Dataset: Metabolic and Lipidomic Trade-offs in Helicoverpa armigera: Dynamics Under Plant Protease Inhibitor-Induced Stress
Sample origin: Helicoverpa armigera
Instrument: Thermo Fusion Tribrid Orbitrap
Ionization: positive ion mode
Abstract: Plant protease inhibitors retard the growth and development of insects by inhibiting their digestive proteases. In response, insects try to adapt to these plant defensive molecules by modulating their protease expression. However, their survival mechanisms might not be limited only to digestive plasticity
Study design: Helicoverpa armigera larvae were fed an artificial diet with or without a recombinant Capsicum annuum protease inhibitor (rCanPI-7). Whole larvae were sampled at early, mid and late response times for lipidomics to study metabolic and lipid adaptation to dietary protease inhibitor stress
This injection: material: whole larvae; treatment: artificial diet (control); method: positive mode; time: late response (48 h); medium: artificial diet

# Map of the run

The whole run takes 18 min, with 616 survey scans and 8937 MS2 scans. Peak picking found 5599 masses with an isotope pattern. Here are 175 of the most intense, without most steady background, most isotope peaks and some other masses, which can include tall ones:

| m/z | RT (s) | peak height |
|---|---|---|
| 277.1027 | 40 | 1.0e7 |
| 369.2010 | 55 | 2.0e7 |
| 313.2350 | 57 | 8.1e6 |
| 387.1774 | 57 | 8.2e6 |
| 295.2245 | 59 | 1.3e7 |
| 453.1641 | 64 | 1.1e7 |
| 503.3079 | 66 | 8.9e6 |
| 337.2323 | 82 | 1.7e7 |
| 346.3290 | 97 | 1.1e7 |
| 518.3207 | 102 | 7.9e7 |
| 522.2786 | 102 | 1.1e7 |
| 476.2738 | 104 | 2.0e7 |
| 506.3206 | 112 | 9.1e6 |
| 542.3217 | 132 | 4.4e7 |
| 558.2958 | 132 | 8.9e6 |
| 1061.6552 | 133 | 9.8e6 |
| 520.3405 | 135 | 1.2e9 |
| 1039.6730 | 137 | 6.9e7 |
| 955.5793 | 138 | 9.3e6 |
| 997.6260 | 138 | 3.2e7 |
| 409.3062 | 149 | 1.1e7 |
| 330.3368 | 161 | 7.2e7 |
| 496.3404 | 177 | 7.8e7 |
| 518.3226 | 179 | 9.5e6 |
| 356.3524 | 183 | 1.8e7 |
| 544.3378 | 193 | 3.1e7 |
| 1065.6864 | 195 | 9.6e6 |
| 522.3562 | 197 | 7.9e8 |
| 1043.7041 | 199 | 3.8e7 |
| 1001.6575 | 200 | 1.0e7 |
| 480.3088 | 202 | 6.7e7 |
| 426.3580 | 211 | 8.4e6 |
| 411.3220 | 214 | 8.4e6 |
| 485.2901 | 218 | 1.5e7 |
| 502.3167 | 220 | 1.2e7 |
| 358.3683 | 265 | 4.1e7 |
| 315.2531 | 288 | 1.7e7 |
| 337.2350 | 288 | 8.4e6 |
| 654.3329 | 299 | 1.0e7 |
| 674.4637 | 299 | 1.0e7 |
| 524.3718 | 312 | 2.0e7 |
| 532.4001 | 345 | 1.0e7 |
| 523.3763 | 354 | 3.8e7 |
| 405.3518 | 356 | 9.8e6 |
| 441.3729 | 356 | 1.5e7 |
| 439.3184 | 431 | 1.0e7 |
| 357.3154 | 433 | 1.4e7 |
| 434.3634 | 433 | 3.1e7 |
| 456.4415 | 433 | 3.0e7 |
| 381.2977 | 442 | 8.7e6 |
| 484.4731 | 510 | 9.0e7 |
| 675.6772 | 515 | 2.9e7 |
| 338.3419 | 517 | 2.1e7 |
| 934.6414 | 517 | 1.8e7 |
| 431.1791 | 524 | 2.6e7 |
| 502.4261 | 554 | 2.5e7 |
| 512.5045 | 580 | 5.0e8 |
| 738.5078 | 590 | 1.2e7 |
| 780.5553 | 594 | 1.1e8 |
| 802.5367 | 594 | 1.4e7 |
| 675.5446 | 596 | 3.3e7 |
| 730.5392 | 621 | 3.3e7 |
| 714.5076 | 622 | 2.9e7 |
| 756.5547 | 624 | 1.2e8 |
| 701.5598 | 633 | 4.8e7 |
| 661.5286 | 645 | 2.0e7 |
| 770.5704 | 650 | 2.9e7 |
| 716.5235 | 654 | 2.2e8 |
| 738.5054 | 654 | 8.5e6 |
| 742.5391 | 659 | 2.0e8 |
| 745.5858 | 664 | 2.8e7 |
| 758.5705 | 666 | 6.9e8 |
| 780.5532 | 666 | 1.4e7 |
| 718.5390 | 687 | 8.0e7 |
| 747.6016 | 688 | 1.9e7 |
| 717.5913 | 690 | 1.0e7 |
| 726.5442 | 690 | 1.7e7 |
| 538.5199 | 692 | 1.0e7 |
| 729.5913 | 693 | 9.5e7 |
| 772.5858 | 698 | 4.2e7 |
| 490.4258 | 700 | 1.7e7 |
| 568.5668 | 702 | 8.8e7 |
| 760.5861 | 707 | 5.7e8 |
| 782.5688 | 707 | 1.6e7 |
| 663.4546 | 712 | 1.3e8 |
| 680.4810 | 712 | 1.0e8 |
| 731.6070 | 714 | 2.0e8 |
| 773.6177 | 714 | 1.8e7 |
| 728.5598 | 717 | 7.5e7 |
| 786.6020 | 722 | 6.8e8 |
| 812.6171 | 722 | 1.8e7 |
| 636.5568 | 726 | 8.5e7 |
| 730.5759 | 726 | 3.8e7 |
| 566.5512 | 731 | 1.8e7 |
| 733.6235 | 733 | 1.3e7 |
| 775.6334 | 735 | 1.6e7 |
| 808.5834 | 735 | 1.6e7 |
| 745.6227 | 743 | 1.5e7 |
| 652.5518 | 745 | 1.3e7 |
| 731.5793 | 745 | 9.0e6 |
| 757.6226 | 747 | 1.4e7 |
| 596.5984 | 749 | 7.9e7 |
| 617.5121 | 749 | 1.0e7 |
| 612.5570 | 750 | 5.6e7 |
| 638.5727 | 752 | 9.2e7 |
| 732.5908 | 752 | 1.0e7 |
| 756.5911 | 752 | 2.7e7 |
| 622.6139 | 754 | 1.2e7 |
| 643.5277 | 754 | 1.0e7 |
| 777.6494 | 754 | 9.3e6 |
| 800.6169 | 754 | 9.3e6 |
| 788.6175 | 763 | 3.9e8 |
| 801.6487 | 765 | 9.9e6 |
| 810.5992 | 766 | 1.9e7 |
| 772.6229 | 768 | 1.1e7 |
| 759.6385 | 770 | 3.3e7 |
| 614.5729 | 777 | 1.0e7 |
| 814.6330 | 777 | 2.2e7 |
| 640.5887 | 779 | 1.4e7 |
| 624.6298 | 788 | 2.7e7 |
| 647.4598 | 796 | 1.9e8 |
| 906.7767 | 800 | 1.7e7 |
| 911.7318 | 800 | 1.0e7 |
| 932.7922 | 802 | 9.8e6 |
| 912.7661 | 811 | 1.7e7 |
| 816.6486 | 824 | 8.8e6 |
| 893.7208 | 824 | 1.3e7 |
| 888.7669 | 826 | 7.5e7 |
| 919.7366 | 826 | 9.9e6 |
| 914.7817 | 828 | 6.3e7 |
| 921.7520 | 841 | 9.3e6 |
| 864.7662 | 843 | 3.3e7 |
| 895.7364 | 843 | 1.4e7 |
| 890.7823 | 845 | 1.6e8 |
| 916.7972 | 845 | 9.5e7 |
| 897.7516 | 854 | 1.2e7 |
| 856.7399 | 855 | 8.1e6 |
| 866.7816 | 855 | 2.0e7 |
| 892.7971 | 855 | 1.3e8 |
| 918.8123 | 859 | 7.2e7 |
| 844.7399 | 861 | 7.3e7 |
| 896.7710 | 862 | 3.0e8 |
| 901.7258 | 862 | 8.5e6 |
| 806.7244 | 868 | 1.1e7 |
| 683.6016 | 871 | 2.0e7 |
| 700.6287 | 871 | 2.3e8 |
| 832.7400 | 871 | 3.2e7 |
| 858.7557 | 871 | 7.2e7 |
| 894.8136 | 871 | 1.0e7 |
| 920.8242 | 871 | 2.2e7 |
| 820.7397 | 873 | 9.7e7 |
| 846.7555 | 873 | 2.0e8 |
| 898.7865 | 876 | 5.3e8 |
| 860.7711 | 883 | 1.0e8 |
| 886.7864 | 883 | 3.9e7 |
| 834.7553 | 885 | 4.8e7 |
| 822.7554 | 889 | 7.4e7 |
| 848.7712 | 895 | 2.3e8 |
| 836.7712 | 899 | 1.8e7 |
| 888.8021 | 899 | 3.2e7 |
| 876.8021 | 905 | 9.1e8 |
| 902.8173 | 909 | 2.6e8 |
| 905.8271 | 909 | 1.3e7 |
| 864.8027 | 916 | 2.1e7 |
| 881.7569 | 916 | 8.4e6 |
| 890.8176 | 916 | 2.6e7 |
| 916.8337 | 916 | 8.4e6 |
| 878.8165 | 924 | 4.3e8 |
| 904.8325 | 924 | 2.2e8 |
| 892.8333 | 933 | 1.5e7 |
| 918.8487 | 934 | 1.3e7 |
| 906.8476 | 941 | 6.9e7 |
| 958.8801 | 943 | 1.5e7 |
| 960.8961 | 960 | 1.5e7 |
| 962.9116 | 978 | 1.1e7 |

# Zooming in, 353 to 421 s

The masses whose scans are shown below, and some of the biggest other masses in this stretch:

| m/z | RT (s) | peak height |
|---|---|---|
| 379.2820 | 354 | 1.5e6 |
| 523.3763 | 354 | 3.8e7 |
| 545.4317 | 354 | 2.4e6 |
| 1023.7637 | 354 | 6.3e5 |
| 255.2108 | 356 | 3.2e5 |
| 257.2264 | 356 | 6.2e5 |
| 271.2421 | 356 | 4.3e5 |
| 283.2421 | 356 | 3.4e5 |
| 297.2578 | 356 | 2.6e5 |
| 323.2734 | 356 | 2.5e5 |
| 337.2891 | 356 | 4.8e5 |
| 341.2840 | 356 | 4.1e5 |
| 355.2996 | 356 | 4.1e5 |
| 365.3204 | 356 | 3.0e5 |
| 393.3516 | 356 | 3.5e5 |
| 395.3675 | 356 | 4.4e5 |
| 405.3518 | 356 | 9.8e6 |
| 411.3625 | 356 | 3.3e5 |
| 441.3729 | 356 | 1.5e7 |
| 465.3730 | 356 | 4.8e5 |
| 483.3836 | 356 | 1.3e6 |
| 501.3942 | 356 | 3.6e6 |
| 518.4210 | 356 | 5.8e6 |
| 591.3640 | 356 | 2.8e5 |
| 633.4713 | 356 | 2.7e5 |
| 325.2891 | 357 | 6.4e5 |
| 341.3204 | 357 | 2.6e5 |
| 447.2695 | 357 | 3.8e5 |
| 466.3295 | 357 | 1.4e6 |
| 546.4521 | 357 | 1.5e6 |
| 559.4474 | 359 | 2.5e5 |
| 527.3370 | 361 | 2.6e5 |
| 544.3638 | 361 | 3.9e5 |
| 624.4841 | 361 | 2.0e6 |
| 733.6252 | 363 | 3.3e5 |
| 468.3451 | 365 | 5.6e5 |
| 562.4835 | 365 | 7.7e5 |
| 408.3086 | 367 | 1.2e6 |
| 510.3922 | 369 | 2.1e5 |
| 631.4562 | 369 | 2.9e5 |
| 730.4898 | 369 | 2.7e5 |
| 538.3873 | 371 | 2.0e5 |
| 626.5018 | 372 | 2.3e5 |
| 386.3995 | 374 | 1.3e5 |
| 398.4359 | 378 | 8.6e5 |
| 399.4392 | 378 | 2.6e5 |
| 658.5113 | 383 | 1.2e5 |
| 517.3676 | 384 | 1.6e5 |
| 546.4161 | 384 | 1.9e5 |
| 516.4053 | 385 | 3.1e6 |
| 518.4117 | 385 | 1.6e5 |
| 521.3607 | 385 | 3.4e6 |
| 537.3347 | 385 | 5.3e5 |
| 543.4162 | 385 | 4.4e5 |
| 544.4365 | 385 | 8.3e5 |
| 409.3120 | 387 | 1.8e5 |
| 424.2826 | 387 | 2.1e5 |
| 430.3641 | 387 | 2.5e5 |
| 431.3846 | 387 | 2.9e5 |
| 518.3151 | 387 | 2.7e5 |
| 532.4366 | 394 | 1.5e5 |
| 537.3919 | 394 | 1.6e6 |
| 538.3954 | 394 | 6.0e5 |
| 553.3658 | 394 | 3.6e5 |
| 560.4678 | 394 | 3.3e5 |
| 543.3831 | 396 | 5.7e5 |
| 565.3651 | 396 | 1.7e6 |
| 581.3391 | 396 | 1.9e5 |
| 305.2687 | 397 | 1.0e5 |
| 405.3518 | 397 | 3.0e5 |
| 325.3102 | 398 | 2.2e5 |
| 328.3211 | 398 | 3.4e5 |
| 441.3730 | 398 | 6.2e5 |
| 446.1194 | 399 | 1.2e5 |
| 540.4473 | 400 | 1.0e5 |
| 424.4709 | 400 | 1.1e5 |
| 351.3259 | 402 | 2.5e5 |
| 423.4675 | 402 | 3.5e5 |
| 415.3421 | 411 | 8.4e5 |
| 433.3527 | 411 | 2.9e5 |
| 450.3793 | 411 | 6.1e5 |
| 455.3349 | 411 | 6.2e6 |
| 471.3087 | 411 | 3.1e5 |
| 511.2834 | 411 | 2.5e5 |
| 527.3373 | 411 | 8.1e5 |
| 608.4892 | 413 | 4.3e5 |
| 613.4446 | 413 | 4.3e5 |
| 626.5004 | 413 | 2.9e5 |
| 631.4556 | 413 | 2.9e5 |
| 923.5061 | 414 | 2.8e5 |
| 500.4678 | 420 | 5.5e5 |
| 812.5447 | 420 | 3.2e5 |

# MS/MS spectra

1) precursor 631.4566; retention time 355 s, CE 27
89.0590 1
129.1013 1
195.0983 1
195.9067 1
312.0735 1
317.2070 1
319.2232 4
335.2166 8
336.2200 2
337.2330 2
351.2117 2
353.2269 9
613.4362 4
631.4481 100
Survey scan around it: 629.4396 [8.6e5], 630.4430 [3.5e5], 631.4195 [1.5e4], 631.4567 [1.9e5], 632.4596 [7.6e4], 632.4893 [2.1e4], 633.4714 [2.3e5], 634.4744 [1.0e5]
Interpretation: Low-mass fragments fit 129.1013 C6H13N2O+, 89.0590 C4H9O2+. No confident formula. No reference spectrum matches.

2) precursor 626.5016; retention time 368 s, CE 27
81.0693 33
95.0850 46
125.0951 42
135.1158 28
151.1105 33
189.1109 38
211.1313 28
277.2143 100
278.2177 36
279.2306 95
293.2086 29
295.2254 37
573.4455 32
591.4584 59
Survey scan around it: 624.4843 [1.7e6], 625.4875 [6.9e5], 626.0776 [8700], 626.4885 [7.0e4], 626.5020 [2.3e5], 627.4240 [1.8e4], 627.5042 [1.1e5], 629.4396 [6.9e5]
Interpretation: Ion formula probably C36H68NO7+.
Assigned peaks:
  81.0693: C6H9+
  95.0850: C7H11+
  125.0951: C8H13O+
  135.1158: C10H15+
  151.1105: C10H15O+
  189.1109: C9H17O4+
  211.1313: C12H19O3+
  277.2143: C18H29O2+
  279.2306: C18H31O2+
  293.2086: C18H29O3+
  295.2254: C18H31O3+
  591.4584: C36H63O6+ (loss of H2O + NH3)

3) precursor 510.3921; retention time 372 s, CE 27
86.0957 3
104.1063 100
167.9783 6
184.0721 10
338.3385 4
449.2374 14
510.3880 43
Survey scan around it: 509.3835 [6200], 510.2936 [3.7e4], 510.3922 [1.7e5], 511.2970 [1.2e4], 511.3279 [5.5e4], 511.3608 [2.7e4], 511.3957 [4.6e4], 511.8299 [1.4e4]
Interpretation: Tentatively the lipid LPC O-18:0 (C26H56NO6P, [M+H]+).
Assigned peaks:
  104.1063: C5H14NO+
  184.0721: C5H15NO4P+
  510.3880: C26H57NO6P+ precursor

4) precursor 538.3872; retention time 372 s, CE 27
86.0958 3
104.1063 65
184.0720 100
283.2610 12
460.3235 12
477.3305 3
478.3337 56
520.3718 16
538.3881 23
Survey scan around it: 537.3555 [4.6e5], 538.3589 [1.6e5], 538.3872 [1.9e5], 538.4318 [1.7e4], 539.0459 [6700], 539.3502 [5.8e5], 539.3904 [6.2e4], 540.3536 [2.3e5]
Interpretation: LPC 19:0, C27H56NO7P, [M+H]+; lysophosphatidylcholine by its class-specific fragments.
Assigned peaks:
  104.1063: C5H14NO+
  184.0720: C5H15NO4P+
  283.2610: C18H35O2+
  520.3718: C27H55NO6P+ (loss of H2O)
  538.3881: C27H57NO7P+ precursor

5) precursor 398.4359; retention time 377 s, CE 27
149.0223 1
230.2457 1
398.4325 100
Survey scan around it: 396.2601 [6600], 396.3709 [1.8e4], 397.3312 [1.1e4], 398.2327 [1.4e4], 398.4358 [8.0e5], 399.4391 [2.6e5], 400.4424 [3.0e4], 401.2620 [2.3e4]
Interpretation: Ion formula probably C26H56NO+.
Assigned peaks:
  230.2457: C14H32NO+
  398.4325: C26H56NO+ precursor

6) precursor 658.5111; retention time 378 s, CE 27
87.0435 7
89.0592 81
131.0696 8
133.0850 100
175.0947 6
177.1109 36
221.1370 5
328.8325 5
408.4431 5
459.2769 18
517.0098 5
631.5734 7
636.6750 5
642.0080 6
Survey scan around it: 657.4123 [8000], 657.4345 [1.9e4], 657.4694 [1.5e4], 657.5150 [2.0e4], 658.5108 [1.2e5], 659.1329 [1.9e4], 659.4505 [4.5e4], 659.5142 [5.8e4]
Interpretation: C33H72NO11+; most likely C33H68O11 as [M+NH4]+. No structure assigned. Class: Organooxygen compounds.
Possible structures for C33H68O11 [M+NH4]+ (probability):
  22% C13-Alcohol-10-ethoxylate, CCCCCCCCCCCCCOCCOCCOCCOCCOCCOCCOCCOCCOCCOCCO
  20% CCCCCCCCCCCC(C)OCCOCCOCCOCCOCCOCCOCCOCCOCCOCCO
  5% CC(C)CCCCCCCCCCOCCOCCOCCOCCOCCOCCOCCOCCOCCOCCO
  53% something else
Assigned peaks:
  87.0435: C4H7O2+
  89.0592: C4H9O2+
  131.0696: C6H11O3+
  133.0850: C6H13O3+
  175.0947: C8H15O4+
  177.1109: C8H17O4+
  221.1370: C10H21O5+
  459.2769: C20H43O11+

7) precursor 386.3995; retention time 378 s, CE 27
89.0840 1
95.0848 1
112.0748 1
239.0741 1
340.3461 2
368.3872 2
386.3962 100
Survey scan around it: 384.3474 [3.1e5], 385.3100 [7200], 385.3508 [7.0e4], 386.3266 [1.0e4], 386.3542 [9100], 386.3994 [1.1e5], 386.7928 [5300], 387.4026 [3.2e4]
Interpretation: The ion is C24H52NO2+.

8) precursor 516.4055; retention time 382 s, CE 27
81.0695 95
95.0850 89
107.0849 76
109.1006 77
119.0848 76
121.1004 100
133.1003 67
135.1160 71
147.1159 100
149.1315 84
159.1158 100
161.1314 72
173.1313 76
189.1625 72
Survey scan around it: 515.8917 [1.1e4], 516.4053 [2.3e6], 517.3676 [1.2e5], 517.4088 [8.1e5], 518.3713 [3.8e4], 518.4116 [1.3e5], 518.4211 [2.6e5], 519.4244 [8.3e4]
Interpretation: C32H54NO4+; most likely C32H50O4 as [M+NH4]+. No structure assigned.
Assigned peaks:
  81.0695: C6H9+
  95.0850: C7H11+
  107.0849: C8H11+
  109.1006: C8H13+
  119.0848: C9H11+
  121.1004: C9H13+
  133.1003: C10H13+
  135.1160: C10H15+
  147.1159: C11H15+
  149.1315: C11H17+
  159.1158: C12H15+
  161.1314: C12H17+
  173.1313: C13H17+
  189.1625: C14H21+

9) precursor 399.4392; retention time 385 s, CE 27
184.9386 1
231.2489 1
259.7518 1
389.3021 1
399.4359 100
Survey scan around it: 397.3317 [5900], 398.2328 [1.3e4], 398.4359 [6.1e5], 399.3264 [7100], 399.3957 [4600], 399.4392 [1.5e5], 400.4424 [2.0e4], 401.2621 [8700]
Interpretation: Ion formula probably C26H56NO+. The selected precursor is its M+1 isotope peak.

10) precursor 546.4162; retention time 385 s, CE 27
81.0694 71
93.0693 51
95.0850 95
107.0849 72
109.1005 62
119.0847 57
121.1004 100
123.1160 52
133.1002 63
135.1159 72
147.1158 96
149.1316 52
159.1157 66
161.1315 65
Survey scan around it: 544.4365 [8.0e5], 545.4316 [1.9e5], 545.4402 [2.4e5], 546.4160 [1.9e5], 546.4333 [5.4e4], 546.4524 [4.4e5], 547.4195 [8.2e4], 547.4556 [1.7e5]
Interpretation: The ion is C33H56NO5+.
Assigned peaks:
  81.0694: C6H9+
  93.0693: C7H9+
  95.0850: C7H11+
  107.0849: C8H11+
  109.1005: C8H13+
  119.0847: C9H11+
  121.1004: C9H13+
  123.1160: C9H15+
  133.1002: C10H13+
  135.1159: C10H15+
  147.1158: C11H15+
  149.1316: C11H17+
  159.1157: C12H15+
  161.1315: C12H17+

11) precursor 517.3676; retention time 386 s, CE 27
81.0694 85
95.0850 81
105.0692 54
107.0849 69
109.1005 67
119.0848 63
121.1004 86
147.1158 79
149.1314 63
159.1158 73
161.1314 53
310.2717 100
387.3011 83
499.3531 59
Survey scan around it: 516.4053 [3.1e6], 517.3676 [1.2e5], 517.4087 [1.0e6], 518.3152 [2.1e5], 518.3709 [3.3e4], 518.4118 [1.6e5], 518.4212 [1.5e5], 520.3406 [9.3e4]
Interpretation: Precursor loses H2O to 499.3531. Formula candidates: C27H53N2O5S+, score 0.51. Top candidate: [M+H]+ of C27H52N2O5S. Assuming C27H53N2O5S+: fragment formulas: 499.3531 C27H51N2O4S+, 387.3011 C21H43N2O2S+, 310.2717 C19H36NO2+, 161.1314 C12H17+, 159.1158 C12H15+, 149.1314 C11H17+, 147.1158 C11H15+, 121.1004 C9H13+, 119.0848 C9H11+, 109.1005 C8H13+, 107.0849 C8H11+, 105.0692 C8H9+, 95.0850 C7H11+, 81.0694 C6H9+. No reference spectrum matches. The spectrum may be mixed.

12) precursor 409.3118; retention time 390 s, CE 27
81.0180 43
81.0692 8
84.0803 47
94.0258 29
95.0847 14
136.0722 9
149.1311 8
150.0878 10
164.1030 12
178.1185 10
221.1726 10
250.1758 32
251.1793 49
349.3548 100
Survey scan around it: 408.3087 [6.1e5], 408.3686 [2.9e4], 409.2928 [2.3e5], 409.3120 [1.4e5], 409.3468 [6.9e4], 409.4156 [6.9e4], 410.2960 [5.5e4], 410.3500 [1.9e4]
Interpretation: Low-mass fragments fit 149.1311 C11H17+, 95.0847 C7H11+, 84.0803 C5H10N+, 81.0692 C6H9+. Often a marker: 84.0803 (lysine or pipecolate immonium); isomers are possible. No confident formula. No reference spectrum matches. The spectrum may be mixed.

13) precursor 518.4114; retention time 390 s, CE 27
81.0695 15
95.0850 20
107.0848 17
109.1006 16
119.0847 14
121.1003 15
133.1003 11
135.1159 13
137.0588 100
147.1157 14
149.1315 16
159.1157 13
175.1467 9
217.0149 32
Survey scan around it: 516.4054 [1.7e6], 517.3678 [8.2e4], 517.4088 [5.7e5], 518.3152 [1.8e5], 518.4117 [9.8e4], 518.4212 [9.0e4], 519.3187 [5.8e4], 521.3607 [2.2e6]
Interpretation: Low-mass fragments fit 159.1157 C12H15+, 149.1315 C11H17+, 147.1157 C11H15+, 135.1159 C10H15+, 133.1003 C10H13+, 121.1003 C9H13+, 119.0847 C9H11+, 109.1006 C8H13+, 107.0848 C8H11+, 95.0850 C7H11+, 81.0695 C6H9+. Formula candidates: C32H57NO2P+, score 0.21. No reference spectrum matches. The spectrum may be mixed.

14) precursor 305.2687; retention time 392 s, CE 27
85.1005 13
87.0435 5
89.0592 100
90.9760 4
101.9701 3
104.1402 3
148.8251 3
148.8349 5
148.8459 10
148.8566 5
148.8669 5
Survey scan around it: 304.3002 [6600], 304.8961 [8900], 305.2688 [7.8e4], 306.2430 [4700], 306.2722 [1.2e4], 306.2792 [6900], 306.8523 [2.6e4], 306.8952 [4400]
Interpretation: Tentatively 2-[2-(2-undecoxyethoxy)ethoxy]ethanol, CCCCCCCCCCCOCCOCCOCCO or a related isomer (C17H36O4, [M+H]+). Class: Organooxygen compounds.
Possible structures for C17H36O4 [M+H]+ (probability):
  35% 2-[2-(2-undecoxyethoxy)ethoxy]ethanol, CCCCCCCCCCCOCCOCCOCCO
  4% 2-[2-[2-(8-methyldecoxy)ethoxy]ethoxy]ethanol, CCC(C)CCCCCCCOCCOCCOCCO
  61% something else
Assigned peaks:
  85.1005: C6H13+
  87.0435: C4H7O2+

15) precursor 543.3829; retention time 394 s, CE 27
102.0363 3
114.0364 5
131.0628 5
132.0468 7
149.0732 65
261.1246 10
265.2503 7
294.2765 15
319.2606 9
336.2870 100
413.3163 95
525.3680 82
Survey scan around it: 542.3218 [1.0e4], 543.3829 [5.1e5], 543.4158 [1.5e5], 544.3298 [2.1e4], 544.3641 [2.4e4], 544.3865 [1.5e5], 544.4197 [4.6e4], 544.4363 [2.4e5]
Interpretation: C29H55N2O5S+; most likely C29H54N2O5S as [M+H]+. No structure assigned. Class: Fatty Acyls.
Possible structures for C29H54N2O5S [M+H]+ (probability):
  17% CCCCCCCCC=CCCCCCCCC(=O)SCCNC(=O)CCNC(=O)C(O)C(C)(C)CO (in silico)
  83% something else
Assigned peaks:
  114.0364: C5H8NS+
  131.0628: C5H11N2S+
  132.0468: C5H10NOS+
  149.0732: C5H13N2OS+
  261.1246: C11H21N2O3S+
  265.2503: C18H33O+
  294.2765: C19H36NO+
  319.2606: C21H35O2+
  336.2870: C21H38NO2+
  413.3163: C23H45N2O2S+
  525.3680: C29H53N2O4S+ (loss of H2O)

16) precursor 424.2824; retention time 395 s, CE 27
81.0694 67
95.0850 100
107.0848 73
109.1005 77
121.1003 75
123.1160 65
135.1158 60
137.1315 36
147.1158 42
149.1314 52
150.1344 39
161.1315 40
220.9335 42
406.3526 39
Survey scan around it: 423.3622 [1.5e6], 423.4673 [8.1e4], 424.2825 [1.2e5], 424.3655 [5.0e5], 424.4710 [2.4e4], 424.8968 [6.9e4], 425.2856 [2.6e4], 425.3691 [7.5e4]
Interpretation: Formula candidates: C20H43NO6P+, score 0.51. Top candidate: [M+H]+ of C20H42NO6P. Assuming C20H43NO6P+: assigned product ions: 161.1315 C12H17+, 149.1314 C11H17+, 147.1158 C11H15+, 137.1315 C10H17+, 135.1158 C10H15+, 123.1160 C9H15+, 121.1003 C9H13+, 109.1005 C8H13+, 107.0848 C8H11+, 95.0850 C7H11+, 81.0694 C6H9+. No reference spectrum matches. The spectrum may be mixed.

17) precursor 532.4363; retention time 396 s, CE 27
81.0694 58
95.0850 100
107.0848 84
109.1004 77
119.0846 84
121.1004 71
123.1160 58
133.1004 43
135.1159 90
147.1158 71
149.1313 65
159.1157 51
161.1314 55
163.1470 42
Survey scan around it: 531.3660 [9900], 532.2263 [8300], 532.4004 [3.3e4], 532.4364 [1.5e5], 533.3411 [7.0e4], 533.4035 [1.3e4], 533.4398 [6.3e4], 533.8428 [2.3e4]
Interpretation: The ion is C33H58NO4+. Class: Prenol lipids.
Assigned peaks:
  81.0694: C6H9+
  95.0850: C7H11+
  107.0848: C8H11+
  109.1004: C8H13+
  119.0846: C9H11+
  121.1004: C9H13+
  123.1160: C9H15+
  133.1004: C10H13+
  135.1159: C10H15+
  147.1158: C11H15+
  149.1313: C11H17+
  159.1157: C12H15+
  161.1314: C12H17+
  163.1470: C12H19+

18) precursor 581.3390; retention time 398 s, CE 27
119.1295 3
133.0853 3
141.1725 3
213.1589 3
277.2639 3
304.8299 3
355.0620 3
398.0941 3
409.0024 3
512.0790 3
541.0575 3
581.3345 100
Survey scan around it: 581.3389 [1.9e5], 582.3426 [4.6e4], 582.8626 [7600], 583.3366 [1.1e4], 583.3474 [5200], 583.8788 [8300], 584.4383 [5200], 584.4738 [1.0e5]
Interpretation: Elutes with scan 15, and together they fit one molecule, C29H54N2O5S, as [M+H]+ there and [M+K]+ here. The ion is then C29H54KN2O5S+.

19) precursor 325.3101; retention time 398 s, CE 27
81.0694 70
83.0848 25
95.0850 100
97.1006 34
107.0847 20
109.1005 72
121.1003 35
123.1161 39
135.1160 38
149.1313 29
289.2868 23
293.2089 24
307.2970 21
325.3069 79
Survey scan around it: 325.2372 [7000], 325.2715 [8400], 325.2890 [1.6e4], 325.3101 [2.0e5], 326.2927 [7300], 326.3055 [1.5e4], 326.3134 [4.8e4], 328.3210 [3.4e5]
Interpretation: The ion is C21H41O2+.
Assigned peaks:
  81.0694: C6H9+
  83.0848: C6H11+
  95.0850: C7H11+
  97.1006: C7H13+
  107.0847: C8H11+
  109.1005: C8H13+
  121.1003: C9H13+
  123.1161: C9H15+
  135.1160: C10H15+
  149.1313: C11H17+
  289.2868: C21H37+ (loss of 2 H2O)
  307.2970: C21H39O+ (loss of H2O)
  325.3069: C21H41O2+ precursor

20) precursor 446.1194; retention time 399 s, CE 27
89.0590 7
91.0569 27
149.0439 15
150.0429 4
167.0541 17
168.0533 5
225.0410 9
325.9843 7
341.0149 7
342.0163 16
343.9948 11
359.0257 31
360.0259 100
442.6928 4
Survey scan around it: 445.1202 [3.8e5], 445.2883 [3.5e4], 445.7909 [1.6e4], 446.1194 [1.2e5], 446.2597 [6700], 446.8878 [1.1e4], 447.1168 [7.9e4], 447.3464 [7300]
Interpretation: Low-mass fragments fit 149.0439 C5H9O5+, 89.0590 C4H9O2+. No confident formula. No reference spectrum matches.

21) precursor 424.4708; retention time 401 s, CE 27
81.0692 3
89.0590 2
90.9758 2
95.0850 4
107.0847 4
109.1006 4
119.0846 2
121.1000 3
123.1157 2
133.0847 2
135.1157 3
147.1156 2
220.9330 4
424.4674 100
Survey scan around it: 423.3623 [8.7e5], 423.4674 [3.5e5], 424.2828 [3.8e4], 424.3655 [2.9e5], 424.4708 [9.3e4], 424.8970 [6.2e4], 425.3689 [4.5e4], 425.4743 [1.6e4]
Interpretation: Low-mass fragments fit 147.1156 C11H15+, 135.1157 C10H15+, 123.1157 C9H15+, 121.1000 C9H13+, 119.0846 C9H11+, 109.1006 C8H13+, 107.0847 C8H11+, 95.0850 C7H11+, 89.0590 C4H9O2+, 81.0692 C6H9+. Often a marker: 89.0590 (polyethylene glycol unit); isomers are possible. No confident formula. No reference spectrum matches. The spectrum may be mixed.

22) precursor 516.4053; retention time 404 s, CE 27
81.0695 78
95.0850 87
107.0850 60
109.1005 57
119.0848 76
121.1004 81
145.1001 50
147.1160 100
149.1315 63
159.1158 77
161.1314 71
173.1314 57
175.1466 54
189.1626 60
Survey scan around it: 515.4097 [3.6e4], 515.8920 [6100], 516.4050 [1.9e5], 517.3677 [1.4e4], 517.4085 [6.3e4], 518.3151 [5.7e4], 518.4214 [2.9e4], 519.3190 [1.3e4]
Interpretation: C32H54NO4+; most likely C32H50O4 as [M+NH4]+. No structure assigned.
Assigned peaks:
  81.0695: C6H9+
  95.0850: C7H11+
  107.0850: C8H11+
  109.1005: C8H13+
  119.0848: C9H11+
  121.1004: C9H13+
  145.1001: C11H13+
  147.1160: C11H15+
  149.1315: C11H17+
  159.1158: C12H15+
  161.1314: C12H17+
  173.1314: C13H17+
  175.1466: C13H19+
  189.1626: C14H21+

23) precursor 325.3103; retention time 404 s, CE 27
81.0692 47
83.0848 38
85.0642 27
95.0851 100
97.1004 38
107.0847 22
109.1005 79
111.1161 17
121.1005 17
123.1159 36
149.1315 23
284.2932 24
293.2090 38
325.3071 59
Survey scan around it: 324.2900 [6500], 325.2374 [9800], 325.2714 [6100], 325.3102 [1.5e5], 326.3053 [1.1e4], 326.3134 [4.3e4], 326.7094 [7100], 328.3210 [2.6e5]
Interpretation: The ion is C21H41O2+.
Assigned peaks:
  81.0692: C6H9+
  83.0848: C6H11+
  85.0642: C5H9O+
  95.0851: C7H11+
  97.1004: C7H13+
  107.0847: C8H11+
  109.1005: C8H13+
  111.1161: C8H15+
  121.1005: C9H13+
  123.1159: C9H15+
  149.1315: C11H17+
  325.3071: C21H41O2+ precursor

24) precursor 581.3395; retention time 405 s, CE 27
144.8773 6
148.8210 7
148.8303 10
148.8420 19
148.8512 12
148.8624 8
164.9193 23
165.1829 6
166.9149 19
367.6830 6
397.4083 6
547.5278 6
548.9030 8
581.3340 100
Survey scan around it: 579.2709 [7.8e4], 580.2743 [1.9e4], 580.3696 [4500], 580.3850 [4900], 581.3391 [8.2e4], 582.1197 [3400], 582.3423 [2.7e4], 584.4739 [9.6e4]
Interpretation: Comes out with scan 15, and the two masses fit one molecule, C29H54N2O5S, as [M+H]+ there and [M+K]+ here. The ion is then C29H54KN2O5S+.

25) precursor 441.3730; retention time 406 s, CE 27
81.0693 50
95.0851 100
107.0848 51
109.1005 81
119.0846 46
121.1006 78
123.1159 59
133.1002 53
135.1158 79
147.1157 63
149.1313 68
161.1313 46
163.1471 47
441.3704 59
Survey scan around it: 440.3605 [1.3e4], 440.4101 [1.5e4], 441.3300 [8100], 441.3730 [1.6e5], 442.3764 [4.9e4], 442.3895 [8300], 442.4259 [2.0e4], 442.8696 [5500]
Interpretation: The ion is C30H49O2+.
Possible structures for C30H48O2 [M+H]+ (probability):
  8% allobetulone, CC1(C)CCC23CCC4(C)C(CCC5C6(C)CCC(=O)C(C)(C)C6CCC54C)C2C1OC3
  4% Betulinaldehyde, C=C(C)C1CCC2(C=O)CCC3(C)C(CCC4C5(C)CCC(O)C(C)(C)C5CCC43C)C12
  4% CC1(C)CCC23CCC4(C)C(CCC5C6(C)C(=O)CCC(C)(C)C6CCC54C)C2C1OC3
  3% C=C(C=O)C1CCC2(C)CCC3(C)C(CCC4C5(C)CCC(O)C(C)(C)C5CCC43C)C12
  81% something else
Assigned peaks:
  81.0693: C6H9+
  95.0851: C7H11+
  107.0848: C8H11+
  109.1005: C8H13+
  119.0846: C9H11+
  121.1006: C9H13+
  123.1159: C9H15+
  133.1002: C10H13+
  135.1158: C10H15+
  147.1157: C11H15+
  149.1313: C11H17+
  161.1313: C12H17+
  163.1471: C12H19+
  441.3704: C30H49O2+ precursor

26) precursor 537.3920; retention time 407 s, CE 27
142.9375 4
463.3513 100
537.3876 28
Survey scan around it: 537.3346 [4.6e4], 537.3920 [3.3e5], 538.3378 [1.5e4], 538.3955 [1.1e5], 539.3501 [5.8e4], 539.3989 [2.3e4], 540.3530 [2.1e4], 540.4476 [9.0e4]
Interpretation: Appears at about the same time as scan 17, and together they fit one molecule, C33H54O4, as [M+NH4]+ there and [M+Na]+ here. So this ion is probably C33H54NaO4+.
Assigned peaks:
  463.3513: C30H48NaO2+ (loss of C3H6O2)
  537.3876: C33H54NaO4+ precursor

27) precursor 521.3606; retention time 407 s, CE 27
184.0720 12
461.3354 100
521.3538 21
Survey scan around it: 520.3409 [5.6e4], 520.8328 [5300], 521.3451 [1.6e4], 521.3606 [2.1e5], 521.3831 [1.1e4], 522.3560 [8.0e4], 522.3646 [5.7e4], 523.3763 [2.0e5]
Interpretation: This mass peaks at the same time as that of scan 8, and together they fit one molecule, C32H50O4, as [M+NH4]+ there and [M+Na]+ here. So this ion is probably C32H50NaO4+.
Assigned peaks:
  461.3354: C30H46NaO2+ (loss of C2H4O2)
  521.3538: C32H50NaO4+ precursor

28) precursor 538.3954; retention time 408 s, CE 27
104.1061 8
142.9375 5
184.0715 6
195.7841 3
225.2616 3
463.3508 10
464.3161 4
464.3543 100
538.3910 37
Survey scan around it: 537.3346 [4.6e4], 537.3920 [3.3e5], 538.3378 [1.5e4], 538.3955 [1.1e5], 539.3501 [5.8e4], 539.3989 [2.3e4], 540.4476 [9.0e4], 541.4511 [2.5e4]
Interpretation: Low-mass fragments fit 104.1061 C5H14NO+. Formula candidates: C27H56NO9+, score 0.39. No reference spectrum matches.

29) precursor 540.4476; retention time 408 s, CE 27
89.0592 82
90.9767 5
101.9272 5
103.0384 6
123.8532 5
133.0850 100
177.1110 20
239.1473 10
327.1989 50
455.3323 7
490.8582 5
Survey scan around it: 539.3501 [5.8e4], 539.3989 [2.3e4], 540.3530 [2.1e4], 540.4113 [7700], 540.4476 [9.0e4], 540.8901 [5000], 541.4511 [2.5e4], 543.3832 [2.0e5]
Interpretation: Tentatively CCCCCCCCCCCCCCOCCOCCOCCOCCOCCOCCOCCO or a related isomer (C28H58O8, [M+NH4]+).
Assigned peaks:
  103.0384: C4H7O3+
  239.1473: C10H23O6+
  327.1989: C14H31O8+

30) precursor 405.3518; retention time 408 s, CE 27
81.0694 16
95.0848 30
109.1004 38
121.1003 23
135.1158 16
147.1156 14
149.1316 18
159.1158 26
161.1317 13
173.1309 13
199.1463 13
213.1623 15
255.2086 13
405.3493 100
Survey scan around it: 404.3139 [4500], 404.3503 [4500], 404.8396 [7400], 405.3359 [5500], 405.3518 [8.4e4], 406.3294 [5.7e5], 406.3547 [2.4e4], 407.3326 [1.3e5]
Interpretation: Ion formula probably C30H45+.
Assigned peaks:
  81.0694: C6H9+
  95.0848: C7H11+
  109.1004: C8H13+
  121.1003: C9H13+
  135.1158: C10H15+
  147.1156: C11H15+
  149.1316: C11H17+
  159.1158: C12H15+
  161.1317: C12H17+
  173.1309: C13H17+
  199.1463: C15H19+
  213.1623: C16H21+
  255.2086: C19H27+
  405.3493: C30H45+ precursor

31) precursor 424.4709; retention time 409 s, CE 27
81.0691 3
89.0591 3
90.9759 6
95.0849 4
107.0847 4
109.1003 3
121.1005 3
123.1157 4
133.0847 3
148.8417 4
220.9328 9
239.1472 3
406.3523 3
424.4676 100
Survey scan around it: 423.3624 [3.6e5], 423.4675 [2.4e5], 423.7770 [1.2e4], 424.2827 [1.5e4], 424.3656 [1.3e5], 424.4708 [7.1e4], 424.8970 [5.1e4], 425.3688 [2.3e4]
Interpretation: Low-mass fragments fit 123.1157 C9H15+, 121.1005 C9H13+, 109.1003 C8H13+, 107.0847 C8H11+, 95.0849 C7H11+, 89.0591 C4H9O2+, 81.0691 C6H9+. Often a marker: 89.0591 (polyethylene glycol unit); isomers are possible. No confident formula. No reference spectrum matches. The spectrum may be mixed.

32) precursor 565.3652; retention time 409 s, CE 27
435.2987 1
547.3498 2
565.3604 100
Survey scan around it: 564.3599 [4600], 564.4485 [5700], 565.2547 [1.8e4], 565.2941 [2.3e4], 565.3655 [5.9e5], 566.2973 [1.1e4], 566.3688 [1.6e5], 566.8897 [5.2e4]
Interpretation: This mass peaks at the same time as that of scan 15, and the two masses fit one molecule, C29H54N2O5S, as [M+H]+ there and [M+Na]+ here. So this ion is probably C29H54N2NaO5S+.
Assigned peaks:
  435.2987: C23H44N2NaO2S+
  547.3498: C29H52N2NaO4S+ (loss of H2O)
  565.3604: C29H54N2NaO5S+ precursor

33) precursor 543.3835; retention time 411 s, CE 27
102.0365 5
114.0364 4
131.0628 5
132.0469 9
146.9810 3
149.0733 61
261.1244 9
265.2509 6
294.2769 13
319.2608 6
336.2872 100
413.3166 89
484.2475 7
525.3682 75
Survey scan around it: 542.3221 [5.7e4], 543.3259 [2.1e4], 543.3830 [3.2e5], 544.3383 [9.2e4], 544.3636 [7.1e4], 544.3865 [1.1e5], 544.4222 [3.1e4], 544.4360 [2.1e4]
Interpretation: C29H55N2O5S+; most likely C29H54N2O5S as [M+H]+. No structure assigned. Class: Fatty Acyls.
Possible structures for C29H54N2O5S [M+H]+ (probability):
  17% CCCCCCCCC=CCCCCCCCC(=O)SCCNC(=O)CCNC(=O)C(O)C(C)(C)CO (in silico)
  83% something else
Assigned peaks:
  102.0365: C4H8NS+
  114.0364: C5H8NS+
  131.0628: C5H11N2S+
  132.0469: C5H10NOS+
  149.0733: C5H13N2OS+
  261.1244: C11H21N2O3S+
  265.2509: C18H33O+
  294.2769: C19H36NO+
  319.2608: C21H35O2+
  336.2872: C21H38NO2+
  413.3166: C23H45N2O2S+
  525.3682: C29H53N2O4S+ (loss of H2O)

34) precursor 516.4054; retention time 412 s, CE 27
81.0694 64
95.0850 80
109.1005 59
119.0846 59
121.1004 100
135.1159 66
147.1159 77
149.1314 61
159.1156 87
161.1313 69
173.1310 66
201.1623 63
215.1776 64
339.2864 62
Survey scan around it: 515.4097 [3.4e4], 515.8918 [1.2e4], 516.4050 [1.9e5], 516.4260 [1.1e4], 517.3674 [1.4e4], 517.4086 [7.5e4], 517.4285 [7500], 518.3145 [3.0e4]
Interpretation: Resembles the [M+NH4]+ spectrum of Zizyberanalic acid (C=C(C)C1CCC2(C(=O)O)CCC3(C)C(CCC4C5(C)C(C=O)C(O)C(C)(C)C5CCC43C)C12, m/z 488.3734); the precursor differs by +C2H4. Ion C32H54NO4+, neutral C32H50O4. The formula is firmer than the structure.
Assigned peaks:
  81.0694: C6H9+
  95.0850: C7H11+
  109.1005: C8H13+
  119.0846: C9H11+
  121.1004: C9H13+
  135.1159: C10H15+
  147.1159: C11H15+
  149.1314: C11H17+
  159.1156: C12H15+
  161.1313: C12H17+
  173.1310: C13H17+
  201.1623: C15H21+
  215.1776: C16H23+

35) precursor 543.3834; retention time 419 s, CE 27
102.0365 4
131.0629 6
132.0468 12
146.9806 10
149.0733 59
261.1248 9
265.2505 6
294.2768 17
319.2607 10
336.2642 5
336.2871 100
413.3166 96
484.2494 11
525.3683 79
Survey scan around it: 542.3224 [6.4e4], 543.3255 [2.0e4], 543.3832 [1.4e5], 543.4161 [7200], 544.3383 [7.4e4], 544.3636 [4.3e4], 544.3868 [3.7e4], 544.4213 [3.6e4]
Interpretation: C29H55N2O5S+; most likely C29H54N2O5S as [M+H]+. No structure assigned. Class: Fatty Acyls.
Possible structures for C29H54N2O5S [M+H]+ (probability):
  17% CCCCCCCCC=CCCCCCCCC(=O)SCCNC(=O)CCNC(=O)C(O)C(C)(C)CO (in silico)
  83% something else
Assigned peaks:
  131.0629: C5H11N2S+
  132.0468: C5H10NOS+
  149.0733: C5H13N2OS+
  265.2505: C18H33O+
  294.2768: C19H36NO+
  319.2607: C21H35O2+
  336.2871: C21H38NO2+
  413.3166: C23H45N2O2S+
  525.3683: C29H53N2O4S+ (loss of H2O)

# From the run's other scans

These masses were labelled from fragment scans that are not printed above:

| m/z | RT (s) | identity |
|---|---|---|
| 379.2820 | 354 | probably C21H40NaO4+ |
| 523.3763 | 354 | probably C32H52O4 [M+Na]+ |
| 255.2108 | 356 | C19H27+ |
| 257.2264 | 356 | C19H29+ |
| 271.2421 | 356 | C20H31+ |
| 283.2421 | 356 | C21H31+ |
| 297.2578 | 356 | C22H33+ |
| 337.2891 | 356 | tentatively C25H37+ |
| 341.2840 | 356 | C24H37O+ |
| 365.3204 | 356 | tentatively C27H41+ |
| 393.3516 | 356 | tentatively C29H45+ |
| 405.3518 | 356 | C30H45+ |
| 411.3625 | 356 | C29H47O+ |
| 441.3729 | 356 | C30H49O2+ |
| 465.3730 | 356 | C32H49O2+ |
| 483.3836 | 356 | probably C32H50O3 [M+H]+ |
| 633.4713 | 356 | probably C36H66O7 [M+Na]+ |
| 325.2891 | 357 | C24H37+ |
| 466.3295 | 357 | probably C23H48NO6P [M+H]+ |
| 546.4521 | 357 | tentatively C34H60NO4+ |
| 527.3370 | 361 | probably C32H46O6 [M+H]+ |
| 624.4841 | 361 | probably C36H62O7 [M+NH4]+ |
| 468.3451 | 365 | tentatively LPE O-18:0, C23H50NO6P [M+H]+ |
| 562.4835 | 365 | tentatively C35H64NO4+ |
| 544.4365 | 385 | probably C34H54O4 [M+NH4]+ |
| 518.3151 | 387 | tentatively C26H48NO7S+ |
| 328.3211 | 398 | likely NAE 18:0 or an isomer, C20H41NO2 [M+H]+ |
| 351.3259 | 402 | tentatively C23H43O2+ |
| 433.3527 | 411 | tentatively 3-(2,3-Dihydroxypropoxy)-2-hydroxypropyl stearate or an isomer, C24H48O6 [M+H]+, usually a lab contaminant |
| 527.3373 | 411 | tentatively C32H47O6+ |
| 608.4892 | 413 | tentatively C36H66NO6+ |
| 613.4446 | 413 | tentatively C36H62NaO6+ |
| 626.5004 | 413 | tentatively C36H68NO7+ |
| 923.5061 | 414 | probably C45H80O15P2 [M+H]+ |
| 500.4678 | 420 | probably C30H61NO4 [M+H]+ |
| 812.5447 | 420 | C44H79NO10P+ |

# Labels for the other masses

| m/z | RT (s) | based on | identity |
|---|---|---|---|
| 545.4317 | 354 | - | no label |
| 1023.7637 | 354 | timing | probably [2M+Na]+ of the molecule that gives 523.3763 (C32H52O4) |
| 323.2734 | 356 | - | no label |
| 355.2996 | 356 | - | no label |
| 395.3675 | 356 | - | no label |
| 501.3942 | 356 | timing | probably [M+H]+ of the molecule that gives 523.3763 (C32H52O4) |
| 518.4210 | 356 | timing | probably [M+NH4]+ of the molecule that gives 523.3763 (C32H52O4) |
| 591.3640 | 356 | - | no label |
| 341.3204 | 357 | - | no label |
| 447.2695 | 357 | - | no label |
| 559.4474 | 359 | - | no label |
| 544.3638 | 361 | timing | probably [M+NH4]+ of the molecule that gives 527.3370 (C32H46O6) |
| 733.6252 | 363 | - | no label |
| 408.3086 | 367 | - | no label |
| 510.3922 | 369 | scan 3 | tentatively LPC O-18:0, C26H56NO6P [M+H]+ |
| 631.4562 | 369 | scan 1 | no label |
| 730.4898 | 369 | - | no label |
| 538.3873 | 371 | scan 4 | LPC 19:0, C27H56NO7P [M+H]+ |
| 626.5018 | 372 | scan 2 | tentatively C36H68NO7+ |
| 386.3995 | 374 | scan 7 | probably C24H52NO2+ |
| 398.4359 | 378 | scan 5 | tentatively C26H56NO+ |
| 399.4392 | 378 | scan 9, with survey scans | probably an isotope peak of 398.4359 |
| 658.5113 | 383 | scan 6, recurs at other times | probably C33H68O11 [M+NH4]+ (perhaps background, or a peak's tail) |
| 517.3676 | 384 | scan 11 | no label |
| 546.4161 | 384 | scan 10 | C33H56NO5+ |
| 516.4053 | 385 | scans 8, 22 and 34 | probably C32H50O4 [M+NH4]+ |
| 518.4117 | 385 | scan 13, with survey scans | probably an isotope peak of 516.4053 |
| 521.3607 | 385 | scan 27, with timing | probably [M+Na]+ of the molecule that gives 516.4053 (C32H50O4) |
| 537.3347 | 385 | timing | probably [M+K]+ of the molecule that gives 516.4053 (C32H50O4) |
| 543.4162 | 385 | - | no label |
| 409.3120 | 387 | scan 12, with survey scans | probably an isotope peak of 408.3086 |
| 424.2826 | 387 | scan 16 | no label |
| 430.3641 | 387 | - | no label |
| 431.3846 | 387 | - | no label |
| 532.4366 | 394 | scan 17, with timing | probably [M+NH4]+ of the molecule that gives 537.3919 (C33H54O4) |
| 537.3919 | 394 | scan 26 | probably C33H54O4 [M+Na]+ |
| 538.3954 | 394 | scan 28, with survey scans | probably an isotope peak of 537.3919 |
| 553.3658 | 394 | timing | probably [M+K]+ of the molecule that gives 537.3919 (C33H54O4) |
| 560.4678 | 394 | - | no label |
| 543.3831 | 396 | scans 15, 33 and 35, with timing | probably [M+H]+ of the molecule that gives 565.3651 (C29H54N2O5S) |
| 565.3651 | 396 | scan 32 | probably C29H54N2O5S [M+Na]+ |
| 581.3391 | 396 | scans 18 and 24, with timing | probably [M+K]+ of the molecule that gives 565.3651 (C29H54N2O5S) |
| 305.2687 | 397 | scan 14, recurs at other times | tentatively 2-[2-(2-undecoxyethoxy)ethoxy]ethanol or an isomer, C17H36O4 [M+H]+, usually a lab contaminant (perhaps background, or a peak's tail) |
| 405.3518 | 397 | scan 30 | tentatively C30H45+ |
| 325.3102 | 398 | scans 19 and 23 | C21H41O2+ |
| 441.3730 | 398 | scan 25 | C30H49O2+ |
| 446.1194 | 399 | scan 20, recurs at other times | no label (perhaps background, or a peak's tail) |
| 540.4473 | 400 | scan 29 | tentatively CCCCCCCCCCCCCCOCCOCCOCCOCCOCCOCCOCCO or an isomer, C28H58O8 [M+NH4]+, usually a lab contaminant |
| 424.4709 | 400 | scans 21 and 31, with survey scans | probably an isotope peak of 423.4675 |
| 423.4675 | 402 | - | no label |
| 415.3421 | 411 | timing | probably [M+H-H2O]+ of the molecule that gives 433.3527 (C24H48O6), usually a lab contaminant |
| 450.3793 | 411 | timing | probably [M+NH4]+ of the molecule that gives 433.3527 (C24H48O6), usually a lab contaminant |
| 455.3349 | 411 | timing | probably [M+Na]+ of the molecule that gives 433.3527 (C24H48O6), usually a lab contaminant |
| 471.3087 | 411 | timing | probably [M+K]+ of the molecule that gives 433.3527 (C24H48O6), usually a lab contaminant |
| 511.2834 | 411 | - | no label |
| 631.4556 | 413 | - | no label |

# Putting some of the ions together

- At 354 s, 4 masses probably come from one molecule, C32H52O4: 523.3763 [M+Na]+, 501.3942 [M+H]+, 518.4210 [M+NH4]+ and 1023.7637 [2M+Na]+.
- At 361 s, 2 masses probably come from one molecule, C32H46O6: 527.3370 [M+H]+ and 544.3638 [M+NH4]+.
- At 385 s, 3 masses probably come from one molecule, C32H50O4: 516.4053 [M+NH4]+, 521.3607 [M+Na]+ and 537.3347 [M+K]+.
- At 394 s, 3 masses probably come from one molecule, C33H54O4: 537.3919 [M+Na]+, 532.4366 [M+NH4]+ and 553.3658 [M+K]+.
- At 396 s, 3 masses probably come from one molecule, C29H54N2O5S: 565.3651 [M+Na]+, 543.3831 [M+H]+ and 581.3391 [M+K]+.
- At 411 s, 5 masses probably come from one molecule, tentatively 3-(2,3-Dihydroxypropoxy)-2-hydroxypropyl stearate or an isomer (C24H48O6), usually a lab contaminant: 433.3527 [M+H]+, 455.3349 [M+Na]+, 450.3793 [M+NH4]+, 471.3087 [M+K]+ and 415.3421 [M+H-H2O]+.